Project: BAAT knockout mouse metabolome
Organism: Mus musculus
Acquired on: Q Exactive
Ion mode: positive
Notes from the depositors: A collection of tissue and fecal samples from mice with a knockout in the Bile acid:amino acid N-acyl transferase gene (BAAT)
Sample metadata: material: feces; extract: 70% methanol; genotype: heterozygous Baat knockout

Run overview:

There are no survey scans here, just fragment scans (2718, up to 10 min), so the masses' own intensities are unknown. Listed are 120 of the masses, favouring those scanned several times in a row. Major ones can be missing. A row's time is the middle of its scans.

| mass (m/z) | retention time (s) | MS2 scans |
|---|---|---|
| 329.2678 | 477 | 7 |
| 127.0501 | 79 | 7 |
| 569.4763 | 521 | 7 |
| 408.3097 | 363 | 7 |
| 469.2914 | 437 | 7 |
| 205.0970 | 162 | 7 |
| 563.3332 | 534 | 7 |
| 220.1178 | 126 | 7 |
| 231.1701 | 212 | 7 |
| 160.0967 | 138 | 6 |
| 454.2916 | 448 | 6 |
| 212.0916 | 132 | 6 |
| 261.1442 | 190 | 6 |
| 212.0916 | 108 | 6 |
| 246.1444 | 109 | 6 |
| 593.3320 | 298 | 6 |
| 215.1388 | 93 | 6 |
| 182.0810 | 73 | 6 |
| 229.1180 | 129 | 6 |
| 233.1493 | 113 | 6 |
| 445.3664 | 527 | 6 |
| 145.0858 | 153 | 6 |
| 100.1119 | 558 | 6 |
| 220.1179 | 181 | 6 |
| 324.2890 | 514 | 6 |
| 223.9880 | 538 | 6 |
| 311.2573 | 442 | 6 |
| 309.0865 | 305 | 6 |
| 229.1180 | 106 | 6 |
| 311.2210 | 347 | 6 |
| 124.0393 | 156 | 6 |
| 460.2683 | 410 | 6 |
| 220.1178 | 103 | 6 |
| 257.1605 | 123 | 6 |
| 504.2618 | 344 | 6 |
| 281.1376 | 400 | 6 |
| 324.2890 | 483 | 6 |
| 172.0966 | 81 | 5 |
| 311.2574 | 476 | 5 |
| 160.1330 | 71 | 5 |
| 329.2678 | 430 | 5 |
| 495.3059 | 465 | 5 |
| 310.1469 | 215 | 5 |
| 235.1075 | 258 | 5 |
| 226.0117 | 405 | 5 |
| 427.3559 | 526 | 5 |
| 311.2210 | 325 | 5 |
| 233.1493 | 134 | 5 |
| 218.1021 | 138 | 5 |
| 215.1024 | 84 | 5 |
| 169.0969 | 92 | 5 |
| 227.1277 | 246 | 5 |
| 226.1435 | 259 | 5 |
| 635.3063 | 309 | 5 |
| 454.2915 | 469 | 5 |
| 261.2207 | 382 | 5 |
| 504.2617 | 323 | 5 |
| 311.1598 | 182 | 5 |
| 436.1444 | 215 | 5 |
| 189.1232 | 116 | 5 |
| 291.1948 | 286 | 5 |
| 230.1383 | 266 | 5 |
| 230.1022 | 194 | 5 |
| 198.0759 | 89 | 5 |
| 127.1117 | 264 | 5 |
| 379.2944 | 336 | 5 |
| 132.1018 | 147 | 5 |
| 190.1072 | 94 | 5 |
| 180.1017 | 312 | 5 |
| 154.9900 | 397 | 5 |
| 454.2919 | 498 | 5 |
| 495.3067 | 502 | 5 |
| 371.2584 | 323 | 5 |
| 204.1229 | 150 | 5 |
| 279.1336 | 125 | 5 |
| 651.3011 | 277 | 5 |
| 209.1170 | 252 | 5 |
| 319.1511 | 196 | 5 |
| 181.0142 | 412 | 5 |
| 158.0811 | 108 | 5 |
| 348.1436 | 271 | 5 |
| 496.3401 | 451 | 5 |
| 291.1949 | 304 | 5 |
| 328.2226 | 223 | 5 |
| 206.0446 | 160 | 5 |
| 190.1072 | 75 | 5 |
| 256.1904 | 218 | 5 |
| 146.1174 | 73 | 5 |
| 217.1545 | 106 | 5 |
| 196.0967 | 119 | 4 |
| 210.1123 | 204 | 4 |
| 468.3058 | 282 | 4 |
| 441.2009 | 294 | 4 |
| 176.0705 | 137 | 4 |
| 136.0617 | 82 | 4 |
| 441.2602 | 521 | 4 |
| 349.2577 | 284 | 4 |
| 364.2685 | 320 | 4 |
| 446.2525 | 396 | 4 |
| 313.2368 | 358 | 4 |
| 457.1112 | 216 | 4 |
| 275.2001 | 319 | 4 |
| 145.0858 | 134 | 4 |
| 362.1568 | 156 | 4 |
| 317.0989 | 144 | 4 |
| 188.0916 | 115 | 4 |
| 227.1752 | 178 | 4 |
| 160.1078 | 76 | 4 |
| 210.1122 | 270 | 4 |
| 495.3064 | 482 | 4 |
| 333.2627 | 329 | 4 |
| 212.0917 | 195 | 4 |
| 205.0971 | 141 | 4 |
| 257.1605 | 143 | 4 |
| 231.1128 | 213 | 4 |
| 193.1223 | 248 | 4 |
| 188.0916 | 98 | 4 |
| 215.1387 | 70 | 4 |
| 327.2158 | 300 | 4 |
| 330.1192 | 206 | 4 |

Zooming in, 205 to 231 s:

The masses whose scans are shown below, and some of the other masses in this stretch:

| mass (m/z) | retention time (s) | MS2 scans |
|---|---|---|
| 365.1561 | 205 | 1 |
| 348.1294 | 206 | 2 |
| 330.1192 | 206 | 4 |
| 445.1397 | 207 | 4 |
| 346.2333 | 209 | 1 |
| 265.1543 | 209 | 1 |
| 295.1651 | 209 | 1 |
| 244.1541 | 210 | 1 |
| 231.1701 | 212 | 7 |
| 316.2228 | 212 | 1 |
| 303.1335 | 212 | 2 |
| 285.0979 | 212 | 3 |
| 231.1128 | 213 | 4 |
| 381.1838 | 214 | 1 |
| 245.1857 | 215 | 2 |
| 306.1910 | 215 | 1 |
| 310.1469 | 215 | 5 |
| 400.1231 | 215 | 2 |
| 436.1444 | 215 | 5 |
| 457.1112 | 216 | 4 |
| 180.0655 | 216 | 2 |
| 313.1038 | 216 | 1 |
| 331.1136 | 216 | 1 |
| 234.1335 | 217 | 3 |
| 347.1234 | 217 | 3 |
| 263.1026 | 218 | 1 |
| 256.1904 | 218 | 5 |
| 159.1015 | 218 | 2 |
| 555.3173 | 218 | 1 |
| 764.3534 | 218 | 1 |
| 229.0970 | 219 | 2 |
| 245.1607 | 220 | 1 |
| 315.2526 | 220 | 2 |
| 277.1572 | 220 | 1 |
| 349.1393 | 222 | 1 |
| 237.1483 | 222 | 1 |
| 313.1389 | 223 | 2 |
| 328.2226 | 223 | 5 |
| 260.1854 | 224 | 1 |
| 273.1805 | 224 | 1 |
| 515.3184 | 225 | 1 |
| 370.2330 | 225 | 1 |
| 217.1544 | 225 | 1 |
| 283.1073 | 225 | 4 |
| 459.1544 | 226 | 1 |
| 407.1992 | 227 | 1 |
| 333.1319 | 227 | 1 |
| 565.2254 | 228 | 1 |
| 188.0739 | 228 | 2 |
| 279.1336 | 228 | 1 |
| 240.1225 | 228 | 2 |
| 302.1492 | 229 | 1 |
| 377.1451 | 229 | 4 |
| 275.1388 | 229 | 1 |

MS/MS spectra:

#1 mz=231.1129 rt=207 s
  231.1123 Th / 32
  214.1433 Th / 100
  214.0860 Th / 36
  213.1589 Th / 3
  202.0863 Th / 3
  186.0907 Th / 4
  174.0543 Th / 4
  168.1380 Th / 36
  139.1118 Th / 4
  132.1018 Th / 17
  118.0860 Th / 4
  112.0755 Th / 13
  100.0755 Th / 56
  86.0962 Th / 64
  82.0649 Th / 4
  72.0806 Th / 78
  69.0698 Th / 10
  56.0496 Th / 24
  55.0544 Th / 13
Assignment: Ion formula probably C13H15N2O2+. This scan alone may not settle the call. (p = 0.87).
Fragment ions: 55.0544 C4H7+; 56.0496 C3H6N+; 69.0698 C5H9+; 72.0806 C4H10N+; 82.0649 C5H8N+; 100.0755 C5H10NO+; 112.0755 C6H10NO+; 186.0907 C12H12NO+ loss of CH3NO; 214.0860 C13H12NO2+ loss of NH3; 231.1123 precursor

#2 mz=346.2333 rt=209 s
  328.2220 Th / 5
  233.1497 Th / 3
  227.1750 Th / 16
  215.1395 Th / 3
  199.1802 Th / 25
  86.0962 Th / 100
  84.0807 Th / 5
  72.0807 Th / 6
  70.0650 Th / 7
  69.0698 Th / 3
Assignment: Tentatively Leu-Leu-Thr, CC(C)CC(N)C(=O)NC(CC(C)C)C(=O)NC(C(=O)O)C(C)O or a related isomer (C16H31N3O5, [M+H]+). (p = 0.51). Likely class: Polypeptides.
Fragment ions: 70.0650 C4H8N+; 72.0807 C4H10N+; 84.0807 C5H10N+; 86.0962 C5H12N+; 199.1802 C11H23N2O+; 227.1750 C12H23N2O2+; 328.2220 C16H30N3O4+ loss of H2O

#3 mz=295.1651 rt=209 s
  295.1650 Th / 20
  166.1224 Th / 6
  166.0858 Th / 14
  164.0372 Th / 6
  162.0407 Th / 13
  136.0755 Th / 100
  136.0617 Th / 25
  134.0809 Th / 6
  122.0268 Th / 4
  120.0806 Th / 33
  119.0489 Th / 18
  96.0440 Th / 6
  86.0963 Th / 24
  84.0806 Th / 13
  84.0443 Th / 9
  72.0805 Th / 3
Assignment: Likely formula C15H22N2O4 ([M+H]+, ion C15H23N2O4+). (p = 0.99).
Possible structures for C15H22N2O4 [M+H]+ (probability): H-Tyr-Leu-OH, CC(C)CC(NC(=O)C(N)Cc1ccc(O)cc1)C(=O)O: 11%; H-Tyr-Ile-OH, CCC(C)C(NC(=O)C(N)Cc1ccc(O)cc1)C(=O)O: 7%; other: 82%
Fragment ions: 84.0443 C4H6NO+; 84.0806 C5H10N+; 86.0963 C5H12N+; 96.0440 C5H6NO+; 119.0489 C8H7O+; 120.0806 C8H10N+; 134.0809 C5H12NO3+; 136.0755 C8H10NO+; 166.0858 C9H12NO2+; 166.1224 C10H16NO+; 295.1650 precursor

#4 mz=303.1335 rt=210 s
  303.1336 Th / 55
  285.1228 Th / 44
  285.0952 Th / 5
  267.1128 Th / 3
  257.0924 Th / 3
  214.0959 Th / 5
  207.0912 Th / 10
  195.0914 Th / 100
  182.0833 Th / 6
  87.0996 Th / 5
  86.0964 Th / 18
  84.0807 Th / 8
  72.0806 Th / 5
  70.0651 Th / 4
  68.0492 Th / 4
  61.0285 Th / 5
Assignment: Tentatively Aspergillspin B, OCC(O)C(O)CC(O)c1nccc2c1[nH]c1ccccc12 (C16H18N2O4, [M+H]+). (p = 0.67).
Possible structures for C16H18N2O4 [M+H]+ (probability): Aspergillspin B, OCC(O)C(O)CC(O)c1nccc2c1[nH]c1ccccc12: 67%; other: 33%
Fragment ions: 61.0285 C2H5O2+; 72.0806 C4H10N+; 84.0807 C5H10N+; 86.0964 C5H12N+; 195.0914 C13H11N2+; 207.0912 C14H11N2+; 285.1228 C16H17N2O3+ loss of H2O; 303.1336 precursor

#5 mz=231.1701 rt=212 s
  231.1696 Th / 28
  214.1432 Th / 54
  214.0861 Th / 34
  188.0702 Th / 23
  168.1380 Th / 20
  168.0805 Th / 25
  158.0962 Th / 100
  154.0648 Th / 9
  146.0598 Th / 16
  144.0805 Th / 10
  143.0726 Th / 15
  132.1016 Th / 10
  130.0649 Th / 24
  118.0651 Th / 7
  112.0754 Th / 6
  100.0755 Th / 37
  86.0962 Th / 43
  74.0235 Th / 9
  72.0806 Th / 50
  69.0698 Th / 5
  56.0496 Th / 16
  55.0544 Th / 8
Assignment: Composition C11H23N2O3+; not identified further.

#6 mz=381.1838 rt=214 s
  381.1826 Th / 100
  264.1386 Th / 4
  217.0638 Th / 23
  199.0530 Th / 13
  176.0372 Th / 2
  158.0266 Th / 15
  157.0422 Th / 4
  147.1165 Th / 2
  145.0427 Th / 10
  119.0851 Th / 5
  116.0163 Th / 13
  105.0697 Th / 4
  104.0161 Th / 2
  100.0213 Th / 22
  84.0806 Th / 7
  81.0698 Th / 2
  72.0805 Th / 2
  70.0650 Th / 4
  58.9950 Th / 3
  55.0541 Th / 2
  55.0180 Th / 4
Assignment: Ranked ion formulas (unconfirmed): C19H29N2O4S+, score 0.68. If right, neutral C19H28N2O4S, [M+H]+. Under C19H29N2O4S+: fragment formulas: 217.0638 C8H13N2O3S+, 176.0372 C6H10NO3S+, 158.0266 C6H8NO2S+, 157.0422 C6H9N2OS+, 147.1165 C11H15+, 145.0427 C5H9N2OS+, 119.0851 C9H11+, 116.0163 C4H6NOS+, 105.0697 C8H9+, 104.0161 C3H6NOS+, 100.0213 C4H6NS+, 84.0806 C5H10N+, 81.0698 C6H9+, 72.0805 C4H10N+, 70.0650 C4H8N+, 58.9950 C2H3S+, 55.0541 C4H7+, 55.0180 C3H3O+.

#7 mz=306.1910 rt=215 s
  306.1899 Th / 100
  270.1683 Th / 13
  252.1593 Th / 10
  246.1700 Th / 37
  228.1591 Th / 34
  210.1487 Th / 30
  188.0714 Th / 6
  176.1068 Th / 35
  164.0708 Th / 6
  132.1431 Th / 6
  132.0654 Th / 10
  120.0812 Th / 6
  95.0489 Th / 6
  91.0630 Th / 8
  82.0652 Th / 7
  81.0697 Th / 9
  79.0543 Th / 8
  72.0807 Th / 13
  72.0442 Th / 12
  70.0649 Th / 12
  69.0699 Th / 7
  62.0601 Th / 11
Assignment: Likely formula C14H27NO6 ([M+H]+, ion C14H28NO6+). (p = 0.72).
Fragment ions: 62.0601 C2H8NO+; 69.0699 C5H9+; 70.0649 C4H8N+; 72.0442 C3H6NO+; 72.0807 C4H10N+; 79.0543 C6H7+; 81.0697 C6H9+; 82.0652 C5H8N+; 95.0489 C6H7O+; 120.0812 C8H10N+; 132.0654 C5H10NO3+; 164.0708 C9H10NO2+; 176.1068 C11H14NO+; 210.1487 C12H20NO2+; 228.1591 C12H22NO3+ loss of C2H6O3; 246.1700 C12H24NO4+ loss of C2H4O2; 252.1593 C14H22NO3+ loss of 3 H2O; 306.1899 precursor

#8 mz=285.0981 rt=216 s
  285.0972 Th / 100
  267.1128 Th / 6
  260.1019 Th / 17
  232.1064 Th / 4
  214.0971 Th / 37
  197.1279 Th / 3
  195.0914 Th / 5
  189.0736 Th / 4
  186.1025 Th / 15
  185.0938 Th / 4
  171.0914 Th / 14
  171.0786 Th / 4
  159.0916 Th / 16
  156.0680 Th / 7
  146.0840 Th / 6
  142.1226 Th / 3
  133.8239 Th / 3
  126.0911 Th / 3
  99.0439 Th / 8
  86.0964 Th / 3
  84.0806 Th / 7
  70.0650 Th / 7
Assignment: Small ions: 171.0914 C11H11N2+, 159.0916 C10H11N2+, 142.1226 C8H16NO+, 126.0911 C7H12NO+, 99.0439 C5H7O2+, 86.0964 C5H12N+, 84.0806 C5H10N+, 70.0650 C4H8N+. Often a marker: 159.0916 (tryptophan immonium), 84.0806 (lysine or pipecolate immonium), 70.0650 (proline immonium); isomers are possible.

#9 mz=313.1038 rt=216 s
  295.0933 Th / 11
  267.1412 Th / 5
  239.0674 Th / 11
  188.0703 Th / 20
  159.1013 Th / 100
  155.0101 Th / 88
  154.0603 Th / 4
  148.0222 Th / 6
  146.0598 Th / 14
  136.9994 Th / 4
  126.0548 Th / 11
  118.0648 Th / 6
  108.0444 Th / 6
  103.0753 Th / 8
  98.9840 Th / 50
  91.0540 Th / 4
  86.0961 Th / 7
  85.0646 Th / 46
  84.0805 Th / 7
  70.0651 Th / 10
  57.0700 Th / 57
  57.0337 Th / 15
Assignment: Losses from the precursor: H2O to 295.0933. Small ions: 159.1013 C8H15O3+, 126.0548 C6H8NO2+, 118.0648 C8H8N+, 108.0444 C6H6NO+, 103.0753 C5H11O2+, 86.0961 C5H12N+, 85.0646 C5H9O+, 84.0805 C5H10N+, 70.0651 C4H8N+, 57.0700 C4H9+, 57.0337 C3H5O+.

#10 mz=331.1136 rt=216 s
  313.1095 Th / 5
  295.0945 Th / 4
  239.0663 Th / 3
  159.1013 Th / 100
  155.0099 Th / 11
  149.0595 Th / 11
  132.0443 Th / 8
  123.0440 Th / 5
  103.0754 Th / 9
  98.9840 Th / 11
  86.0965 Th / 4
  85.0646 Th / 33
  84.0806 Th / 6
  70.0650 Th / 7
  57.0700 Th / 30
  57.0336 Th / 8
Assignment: Small ions: 159.1013 C8H15O3+, 103.0754 C5H11O2+, 85.0646 C5H9O+, 84.0806 C5H10N+, 70.0650 C4H8N+, 57.0700 C4H9+, 57.0336 C3H5O+. Ranked ion formulas (unconfirmed): C13H19N2O8+, score 0.24.

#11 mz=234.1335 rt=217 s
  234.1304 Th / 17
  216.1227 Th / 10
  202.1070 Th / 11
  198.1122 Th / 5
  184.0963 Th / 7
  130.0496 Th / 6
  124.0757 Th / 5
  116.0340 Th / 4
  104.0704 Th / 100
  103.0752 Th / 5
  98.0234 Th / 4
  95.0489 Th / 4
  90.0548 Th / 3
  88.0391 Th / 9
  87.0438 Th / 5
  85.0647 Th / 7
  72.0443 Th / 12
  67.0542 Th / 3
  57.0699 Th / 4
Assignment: Tentatively Methyl pantothenate, COC(=O)CCNC(=O)C(O)C(C)(C)CO (C10H19NO5, [M+H]+). (p = 0.65). Likely class: Carboxylic acids and derivatives.
Possible structures for C10H19NO5 [M+H]+ (probability): Methyl pantothenate, COC(=O)CCNC(=O)C(O)C(C)(C)CO: 65%; other: 35%
Fragment ions: 57.0699 C4H9+; 72.0443 C3H6NO+; 85.0647 C5H9O+; 87.0438 C4H7O2+; 88.0391 C3H6NO2+; 95.0489 C6H7O+; 98.0234 C4H4NO2+; 103.0752 C5H11O2+; 104.0704 C4H10NO2+; 124.0757 C7H10NO+; 130.0496 C5H8NO3+; 184.0963 C9H14NO3+; 198.1122 C10H16NO3+ loss of 2 H2O; 202.1070 C9H16NO4+ loss of CH4O; 216.1227 C10H18NO4+ loss of H2O

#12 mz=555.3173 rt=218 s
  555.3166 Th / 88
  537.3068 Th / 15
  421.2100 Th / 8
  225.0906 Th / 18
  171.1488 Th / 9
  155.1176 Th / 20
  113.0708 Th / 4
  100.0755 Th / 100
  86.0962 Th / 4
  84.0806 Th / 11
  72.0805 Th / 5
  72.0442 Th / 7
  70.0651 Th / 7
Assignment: Losses from the precursor: H2O to 537.3068. Small ions: 171.1488 C9H19N2O+, 155.1176 C8H15N2O+, 100.0755 C5H10NO+, 84.0806 C5H10N+, 72.0442 C3H6NO+, 70.0651 C4H8N+. Ranked ion formulas (unconfirmed): C30H43N4O6+, score 0.40.

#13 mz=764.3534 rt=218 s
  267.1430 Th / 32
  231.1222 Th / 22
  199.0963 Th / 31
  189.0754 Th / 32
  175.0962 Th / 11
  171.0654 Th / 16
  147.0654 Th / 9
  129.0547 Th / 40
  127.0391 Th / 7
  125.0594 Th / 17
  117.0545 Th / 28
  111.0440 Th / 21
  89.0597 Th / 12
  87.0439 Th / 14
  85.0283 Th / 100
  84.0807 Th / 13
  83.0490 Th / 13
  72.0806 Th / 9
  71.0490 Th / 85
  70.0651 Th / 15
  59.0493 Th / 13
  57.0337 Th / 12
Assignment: Ion formula probably C31H51N9NaO12+. Another ion of the same compound would help confirm this. (p = 0.69).
Fragment ions: 57.0337 C3H5O+; 59.0493 C3H7O+; 70.0651 C4H8N+; 71.0490 C4H7O+; 72.0806 C4H10N+; 83.0490 C5H7O+; 84.0807 C5H10N+; 85.0283 C4H5O2+; 87.0439 C4H7O2+; 89.0597 C4H9O2+; 111.0440 C6H7O2+; 117.0545 C5H9O3+; 125.0594 C7H9O2+; 127.0391 C6H7O3+; 129.0547 C6H9O3+; 175.0962 C8H15O4+; 189.0754 C8H13O5+; 199.0963 C10H15O4+

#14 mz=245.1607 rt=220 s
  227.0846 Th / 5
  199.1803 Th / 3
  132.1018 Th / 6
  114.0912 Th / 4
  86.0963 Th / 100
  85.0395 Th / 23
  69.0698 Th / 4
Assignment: Likely formula C10H20N4O3 ([M+H]+, ion C10H21N4O3+). This scan alone may not settle the call. (p = 0.88).
Possible structures for C10H20N4O3 [M+H]+ (probability): CCC(C)C(NC(=O)CN(C)C(=N)N)C(=O)O: 9%; CC(C)CC(NC(=O)CN(C)C(=N)N)C(=O)O: 8%; other: 83%
Fragment ions: 85.0395 C3H5N2O+; 86.0963 C5H12N+; 132.1018 C6H14NO2+

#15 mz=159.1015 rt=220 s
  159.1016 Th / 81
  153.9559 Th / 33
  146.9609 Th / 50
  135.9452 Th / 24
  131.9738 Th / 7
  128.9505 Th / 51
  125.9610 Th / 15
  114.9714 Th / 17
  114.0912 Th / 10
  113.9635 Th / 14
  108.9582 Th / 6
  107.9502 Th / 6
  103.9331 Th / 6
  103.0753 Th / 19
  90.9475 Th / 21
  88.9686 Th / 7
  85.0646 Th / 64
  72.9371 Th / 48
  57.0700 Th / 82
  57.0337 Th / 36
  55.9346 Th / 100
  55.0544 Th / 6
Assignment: Ion formula probably C8H15O3+. Some main peaks are unassigned, so the spectrum may be mixed.

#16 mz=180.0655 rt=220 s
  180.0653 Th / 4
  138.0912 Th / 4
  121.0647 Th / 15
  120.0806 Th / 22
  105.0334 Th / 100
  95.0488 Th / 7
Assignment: Likely Hippuric acid, O=C(O)CNC(=O)c1ccccc1 (C9H9NO3, [M+H]+). (p = 0.73).
Possible structures for C9H9NO3 [M+H]+ (probability): Hippuric acid, O=C(O)CNC(=O)c1ccccc1: 73%; other: 27%
Fragment ions: 95.0488 C6H7O+ loss of C3H3NO2; 105.0334 C7H5O+ benzoyl; 121.0647 C8H9O+ loss of CHNO2; 180.0653 precursor

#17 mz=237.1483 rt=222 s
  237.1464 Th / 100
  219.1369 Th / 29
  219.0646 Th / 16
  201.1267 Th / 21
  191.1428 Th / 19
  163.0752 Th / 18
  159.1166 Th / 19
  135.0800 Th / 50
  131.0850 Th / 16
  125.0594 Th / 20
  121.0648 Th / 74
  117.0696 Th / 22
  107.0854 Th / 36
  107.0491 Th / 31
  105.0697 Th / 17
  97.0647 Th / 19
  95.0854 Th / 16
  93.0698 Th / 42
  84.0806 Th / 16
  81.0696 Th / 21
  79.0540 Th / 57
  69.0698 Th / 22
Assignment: Losses from the precursor: H2O to 219.1369, 2 H2O to 201.1267, CH2O2 to 191.1428. Small ions: 159.1166 C12H15+, 135.0800 C9H11O+, 131.0850 C10H11+, 125.0594 C7H9O2+, 121.0648 C8H9O+, 117.0696 C9H9+, 107.0854 C8H11+, 107.0491 C7H7O+, 105.0697 C8H9+, 97.0647 C6H9O+, 95.0854 C7H11+, 93.0698 C7H9+, 84.0806 C5H10N+, 81.0696 C6H9+, 79.0540 C6H7+, 69.0698 C5H9+. Often a marker: 84.0806 (lysine or pipecolate immonium); isomers are possible.

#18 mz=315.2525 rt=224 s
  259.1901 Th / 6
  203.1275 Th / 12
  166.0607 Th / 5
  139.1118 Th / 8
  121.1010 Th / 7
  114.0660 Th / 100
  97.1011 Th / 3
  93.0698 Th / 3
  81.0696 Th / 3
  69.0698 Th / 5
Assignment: Likely Dibutyl sebacate, CCCCOC(=O)CCCCCCCCC(=O)OCCCC (C18H34O4, [M+H]+). Some main peaks are unassigned, so the spectrum may be mixed.

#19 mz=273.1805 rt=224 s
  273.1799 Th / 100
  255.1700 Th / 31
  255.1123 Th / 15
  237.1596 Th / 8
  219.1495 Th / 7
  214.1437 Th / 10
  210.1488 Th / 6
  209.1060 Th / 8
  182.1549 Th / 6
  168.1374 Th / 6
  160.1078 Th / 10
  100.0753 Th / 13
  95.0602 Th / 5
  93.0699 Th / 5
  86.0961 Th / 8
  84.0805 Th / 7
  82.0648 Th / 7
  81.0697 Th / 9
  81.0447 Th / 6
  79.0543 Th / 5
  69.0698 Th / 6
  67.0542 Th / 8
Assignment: Ion formula probably C13H25N2O4+. (p = 0.65).
Fragment ions: 67.0542 C5H7+; 69.0698 C5H9+; 79.0543 C6H7+; 81.0447 C4H5N2+; 81.0697 C6H9+; 82.0648 C5H8N+; 84.0805 C5H10N+; 86.0961 C5H12N+; 93.0699 C7H9+; 95.0602 C5H7N2+; 100.0753 C5H10NO+; 168.1374 C10H18NO+; 210.1488 C12H20NO2+ loss of CH5NO2; 214.1437 C11H20NO3+ loss of C2H5NO; 219.1495 C13H19N2O+ loss of 3 H2O; 237.1596 C13H21N2O2+ loss of 2 H2O; 255.1700 C13H23N2O3+ loss of H2O; 273.1799 precursor

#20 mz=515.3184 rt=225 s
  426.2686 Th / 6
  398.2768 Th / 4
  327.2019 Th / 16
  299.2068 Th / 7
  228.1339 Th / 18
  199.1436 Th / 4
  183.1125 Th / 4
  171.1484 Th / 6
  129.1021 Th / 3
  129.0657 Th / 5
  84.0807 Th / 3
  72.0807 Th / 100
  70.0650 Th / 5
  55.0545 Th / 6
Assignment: Likely formula C23H42N6O7 ([M+H]+, ion C23H43N6O7+). (p = 0.81).
Possible structures for C23H42N6O7 [M+H]+ (probability): CC(NC(=O)C(NC(=O)C(C)NC(=O)CNC(=O)C(NC(=O)C(N)C(C)C)C(C)C)C(C)C)C(=O)O (in silico): 13%; other: 87%
Fragment ions: 55.0545 C4H7+; 70.0650 C4H8N+; 72.0807 C4H10N+; 129.0657 C5H9N2O2+; 171.1484 C9H19N2O+; 183.1125 C9H15N2O2+; 199.1436 C10H19N2O2+; 228.1339 C10H18N3O3+; 299.2068 C14H27N4O3+; 327.2019 C15H27N4O4+

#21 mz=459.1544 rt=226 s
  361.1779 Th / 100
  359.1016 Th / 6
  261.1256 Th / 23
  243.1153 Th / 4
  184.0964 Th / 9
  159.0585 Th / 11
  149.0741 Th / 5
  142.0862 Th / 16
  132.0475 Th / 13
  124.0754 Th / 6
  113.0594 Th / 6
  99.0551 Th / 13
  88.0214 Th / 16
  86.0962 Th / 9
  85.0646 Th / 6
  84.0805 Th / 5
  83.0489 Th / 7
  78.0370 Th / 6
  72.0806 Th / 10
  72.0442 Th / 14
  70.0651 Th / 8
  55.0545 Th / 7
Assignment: Ion formula probably C16H32N2O9PS+. (p = 0.69).
Fragment ions: 55.0545 C4H7+; 70.0651 C4H8N+; 72.0442 C3H6NO+; 72.0806 C4H10N+; 78.0370 C2H8NS+; 83.0489 C5H7O+; 84.0805 C5H10N+; 85.0646 C5H9O+; 86.0962 C5H12N+; 88.0214 C3H6NS+; 99.0551 C4H7N2O+; 113.0594 C6H9O2+; 124.0754 C7H10NO+; 132.0475 C5H10NOS+; 142.0862 C7H12NO2+; 149.0741 C5H13N2OS+; 159.0585 C6H11N2OS+; 184.0964 C9H14NO3+; 243.1153 C11H19N2O2S+; 361.1779 C16H29N2O5S+ loss of H3PO4

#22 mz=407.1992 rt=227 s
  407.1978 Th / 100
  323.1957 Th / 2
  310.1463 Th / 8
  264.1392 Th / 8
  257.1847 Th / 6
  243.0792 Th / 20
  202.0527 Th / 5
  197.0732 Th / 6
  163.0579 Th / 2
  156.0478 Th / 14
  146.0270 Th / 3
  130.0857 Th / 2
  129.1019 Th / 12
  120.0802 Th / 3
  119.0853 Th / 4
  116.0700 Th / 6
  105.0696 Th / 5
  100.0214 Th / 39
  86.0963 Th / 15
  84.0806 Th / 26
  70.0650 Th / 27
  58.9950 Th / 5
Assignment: Ranked ion formulas (unconfirmed): C21H31N2O4S+, score 0.63. If right, neutral C21H30N2O4S, [M+H]+. Under C21H31N2O4S+: assigned ions: 323.1957 C17H27N2O4+, 310.1463 C16H24NO3S+, 257.1847 C13H25N2O3+, 243.0792 C10H15N2O3S+, 202.0527 C8H12NO3S+, 197.0732 C9H13N2OS+, 163.0579 C10H11S+, 156.0478 C7H10NOS+, 146.0270 C5H8NO2S+, 130.0857 C6H12NO2+, 129.1019 C6H13N2O+, 120.0802 C8H10N+, 119.0853 C9H11+, 116.0700 C5H10NO2+, 105.0696 C8H9+, 100.0214 C4H6NS+, 86.0963 C5H12N+, 84.0806 C5H10N+, 70.0650 C4H8N+, 58.9950 C2H3S+.

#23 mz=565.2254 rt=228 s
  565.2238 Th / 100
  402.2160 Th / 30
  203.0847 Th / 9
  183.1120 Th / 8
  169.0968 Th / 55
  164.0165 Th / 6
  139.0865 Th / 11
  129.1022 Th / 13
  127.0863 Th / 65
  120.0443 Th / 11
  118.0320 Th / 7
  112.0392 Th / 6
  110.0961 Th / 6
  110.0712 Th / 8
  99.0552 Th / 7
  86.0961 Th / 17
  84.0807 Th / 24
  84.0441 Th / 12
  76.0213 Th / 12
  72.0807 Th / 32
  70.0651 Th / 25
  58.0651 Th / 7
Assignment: Small ions: 169.0968 C8H13N2O2+, 139.0865 C7H11N2O+, 129.1022 C6H13N2O+, 127.0863 C6H11N2O+, 112.0392 C5H6NO2+, 110.0961 C7H12N+, 110.0712 C5H8N3+, 99.0552 C4H7N2O+, 86.0961 C5H12N+, 84.0807 C5H10N+, 84.0441 C4H6NO+, 72.0807 C4H10N+, 70.0651 C4H8N+, 58.0651 C3H8N+. Often a marker: 86.0961 (leucine or isoleucine immonium), 84.0807 (lysine or pipecolate immonium), 84.0441 (glutamate or glutamine fragment); isomers are possible.

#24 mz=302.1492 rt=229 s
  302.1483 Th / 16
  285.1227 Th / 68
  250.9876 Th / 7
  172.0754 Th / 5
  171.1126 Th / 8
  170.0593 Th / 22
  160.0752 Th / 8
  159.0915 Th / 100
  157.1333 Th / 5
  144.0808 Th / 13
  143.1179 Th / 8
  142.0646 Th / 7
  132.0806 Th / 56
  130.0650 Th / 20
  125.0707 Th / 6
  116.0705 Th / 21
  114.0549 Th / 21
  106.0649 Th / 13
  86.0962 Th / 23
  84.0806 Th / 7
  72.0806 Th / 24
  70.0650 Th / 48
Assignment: [M+H]+ of C16H19N3O3; probably trp-pro, NC(Cc1c[nH]c2ccccc12)C(=O)N1CCCC1C(=O)O or a near isomer. (p = 0.80).
Fragment ions: 70.0650 C4H8N+; 72.0806 C4H10N+; 84.0806 C5H10N+; 86.0962 C5H12N+; 106.0649 C7H8N+; 114.0549 C5H8NO2+; 116.0705 C5H10NO2+; 125.0707 C6H9N2O+; 130.0650 C9H8N+; 132.0806 C9H10N+; 142.0646 C10H8N+; 143.1179 C7H15N2O+; 144.0808 C10H10N+; 159.0915 C10H11N2+; 160.0752 C10H10NO+; 170.0593 C11H8NO+; 171.1126 C8H15N2O2+; 172.0754 C11H10NO+; 285.1227 C16H17N2O3+ loss of NH3; 302.1483 precursor

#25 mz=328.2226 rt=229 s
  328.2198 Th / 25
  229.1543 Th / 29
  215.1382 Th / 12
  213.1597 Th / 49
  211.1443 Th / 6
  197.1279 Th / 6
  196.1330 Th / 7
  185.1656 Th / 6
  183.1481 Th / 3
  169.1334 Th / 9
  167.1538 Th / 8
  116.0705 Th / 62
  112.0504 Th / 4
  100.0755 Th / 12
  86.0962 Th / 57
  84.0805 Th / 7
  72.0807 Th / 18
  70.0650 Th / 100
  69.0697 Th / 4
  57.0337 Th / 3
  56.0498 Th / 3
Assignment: Likely formula C16H29N3O4 ([M+H]+, ion C16H30N3O4+). (p = 0.99).
Possible structures for C16H29N3O4 [M+H]+ (probability): Ile-Val-Pro, CCC(C)C(N)C(=O)NC(C(=O)N1CCCC1C(=O)O)C(C)C: 14%; Leu-Val-Pro, CC(C)CC(N)C(=O)NC(C(=O)N1CCCC1C(=O)O)C(C)C: 6%; Val-Ile-Pro, CCC(C)C(NC(=O)C(N)C(C)C)C(=O)N1CCCC1C(=O)O: 6%; other: 74%
Fragment ions: 70.0650 C4H8N+; 72.0807 C4H10N+; 84.0805 C5H10N+; 86.0962 C5H12N+; 100.0755 C5H10NO+; 112.0504 C4H6N3O+; 116.0705 C5H10NO2+; 167.1538 C10H19N2+; 169.1334 C9H17N2O+; 196.1330 C11H18NO2+; 197.1279 C10H17N2O2+; 211.1443 C11H19N2O2+; 213.1597 C11H21N2O2+; 215.1382 C10H19N2O3+; 229.1543 C11H21N2O3+ loss of C5H9NO; 328.2198 precursor

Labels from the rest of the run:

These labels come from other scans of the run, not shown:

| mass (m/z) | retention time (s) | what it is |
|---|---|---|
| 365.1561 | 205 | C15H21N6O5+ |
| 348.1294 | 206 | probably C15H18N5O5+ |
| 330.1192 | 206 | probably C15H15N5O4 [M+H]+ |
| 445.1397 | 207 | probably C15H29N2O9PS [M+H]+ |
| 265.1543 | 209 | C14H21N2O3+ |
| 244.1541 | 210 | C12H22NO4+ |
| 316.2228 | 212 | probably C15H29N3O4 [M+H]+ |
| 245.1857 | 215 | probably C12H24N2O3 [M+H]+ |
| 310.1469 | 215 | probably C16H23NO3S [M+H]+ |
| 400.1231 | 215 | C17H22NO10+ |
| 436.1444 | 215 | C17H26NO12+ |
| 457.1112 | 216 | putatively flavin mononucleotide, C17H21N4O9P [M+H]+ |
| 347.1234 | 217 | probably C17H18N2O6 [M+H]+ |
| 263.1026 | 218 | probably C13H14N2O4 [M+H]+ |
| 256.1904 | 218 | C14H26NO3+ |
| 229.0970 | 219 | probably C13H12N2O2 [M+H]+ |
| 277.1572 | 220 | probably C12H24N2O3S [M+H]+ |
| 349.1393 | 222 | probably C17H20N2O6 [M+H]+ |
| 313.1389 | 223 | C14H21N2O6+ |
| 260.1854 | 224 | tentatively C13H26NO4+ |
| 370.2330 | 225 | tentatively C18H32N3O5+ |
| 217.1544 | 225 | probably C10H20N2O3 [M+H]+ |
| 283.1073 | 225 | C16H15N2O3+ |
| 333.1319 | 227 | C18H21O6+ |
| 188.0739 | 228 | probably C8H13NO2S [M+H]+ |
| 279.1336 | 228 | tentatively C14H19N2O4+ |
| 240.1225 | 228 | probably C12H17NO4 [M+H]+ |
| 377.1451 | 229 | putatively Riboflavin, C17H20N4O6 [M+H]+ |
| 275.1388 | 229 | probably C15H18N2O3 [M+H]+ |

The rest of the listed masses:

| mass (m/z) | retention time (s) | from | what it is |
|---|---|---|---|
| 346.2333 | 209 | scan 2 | tentatively Leu-Leu-Thr or an isomer, C16H31N3O5 [M+H]+ |
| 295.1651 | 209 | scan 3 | probably C15H22N2O4 [M+H]+ |
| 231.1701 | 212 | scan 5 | probably C11H23N2O3+ |
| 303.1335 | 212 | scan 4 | tentatively Aspergillspin B, C16H18N2O4 [M+H]+ |
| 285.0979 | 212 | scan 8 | unlabelled |
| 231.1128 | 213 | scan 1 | tentatively C13H15N2O2+ |
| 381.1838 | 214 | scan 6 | unlabelled |
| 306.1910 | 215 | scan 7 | probably C14H27NO6 [M+H]+ |
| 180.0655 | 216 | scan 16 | likely Hippuric acid, C9H9NO3 [M+H]+ |
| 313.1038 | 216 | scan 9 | unlabelled |
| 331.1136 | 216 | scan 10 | unlabelled |
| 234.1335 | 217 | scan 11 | tentatively Methyl pantothenate, C10H19NO5 [M+H]+ |
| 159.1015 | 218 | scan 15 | tentatively C8H15O3+ (the spectrum may be mixed) |
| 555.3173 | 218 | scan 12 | unlabelled |
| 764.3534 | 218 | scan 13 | tentatively C31H51N9NaO12+ |
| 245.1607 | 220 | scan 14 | probably C10H20N4O3 [M+H]+ |
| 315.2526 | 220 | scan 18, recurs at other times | likely Dibutyl sebacate, C18H34O4 [M+H]+ (the spectrum may be mixed), usually a lab contaminant (perhaps background, or a peak's tail) |
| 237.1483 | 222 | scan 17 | unlabelled |
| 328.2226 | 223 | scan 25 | probably C16H29N3O4 [M+H]+ |
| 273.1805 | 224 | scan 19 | tentatively C13H25N2O4+ |
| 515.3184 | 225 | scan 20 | probably C23H42N6O7 [M+H]+ |
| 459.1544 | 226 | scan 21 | tentatively C16H32N2O9PS+ |
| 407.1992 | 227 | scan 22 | unlabelled |
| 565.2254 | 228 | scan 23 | unlabelled |
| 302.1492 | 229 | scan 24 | likely trp-pro or an isomer, C16H19N3O3 [M+H]+ |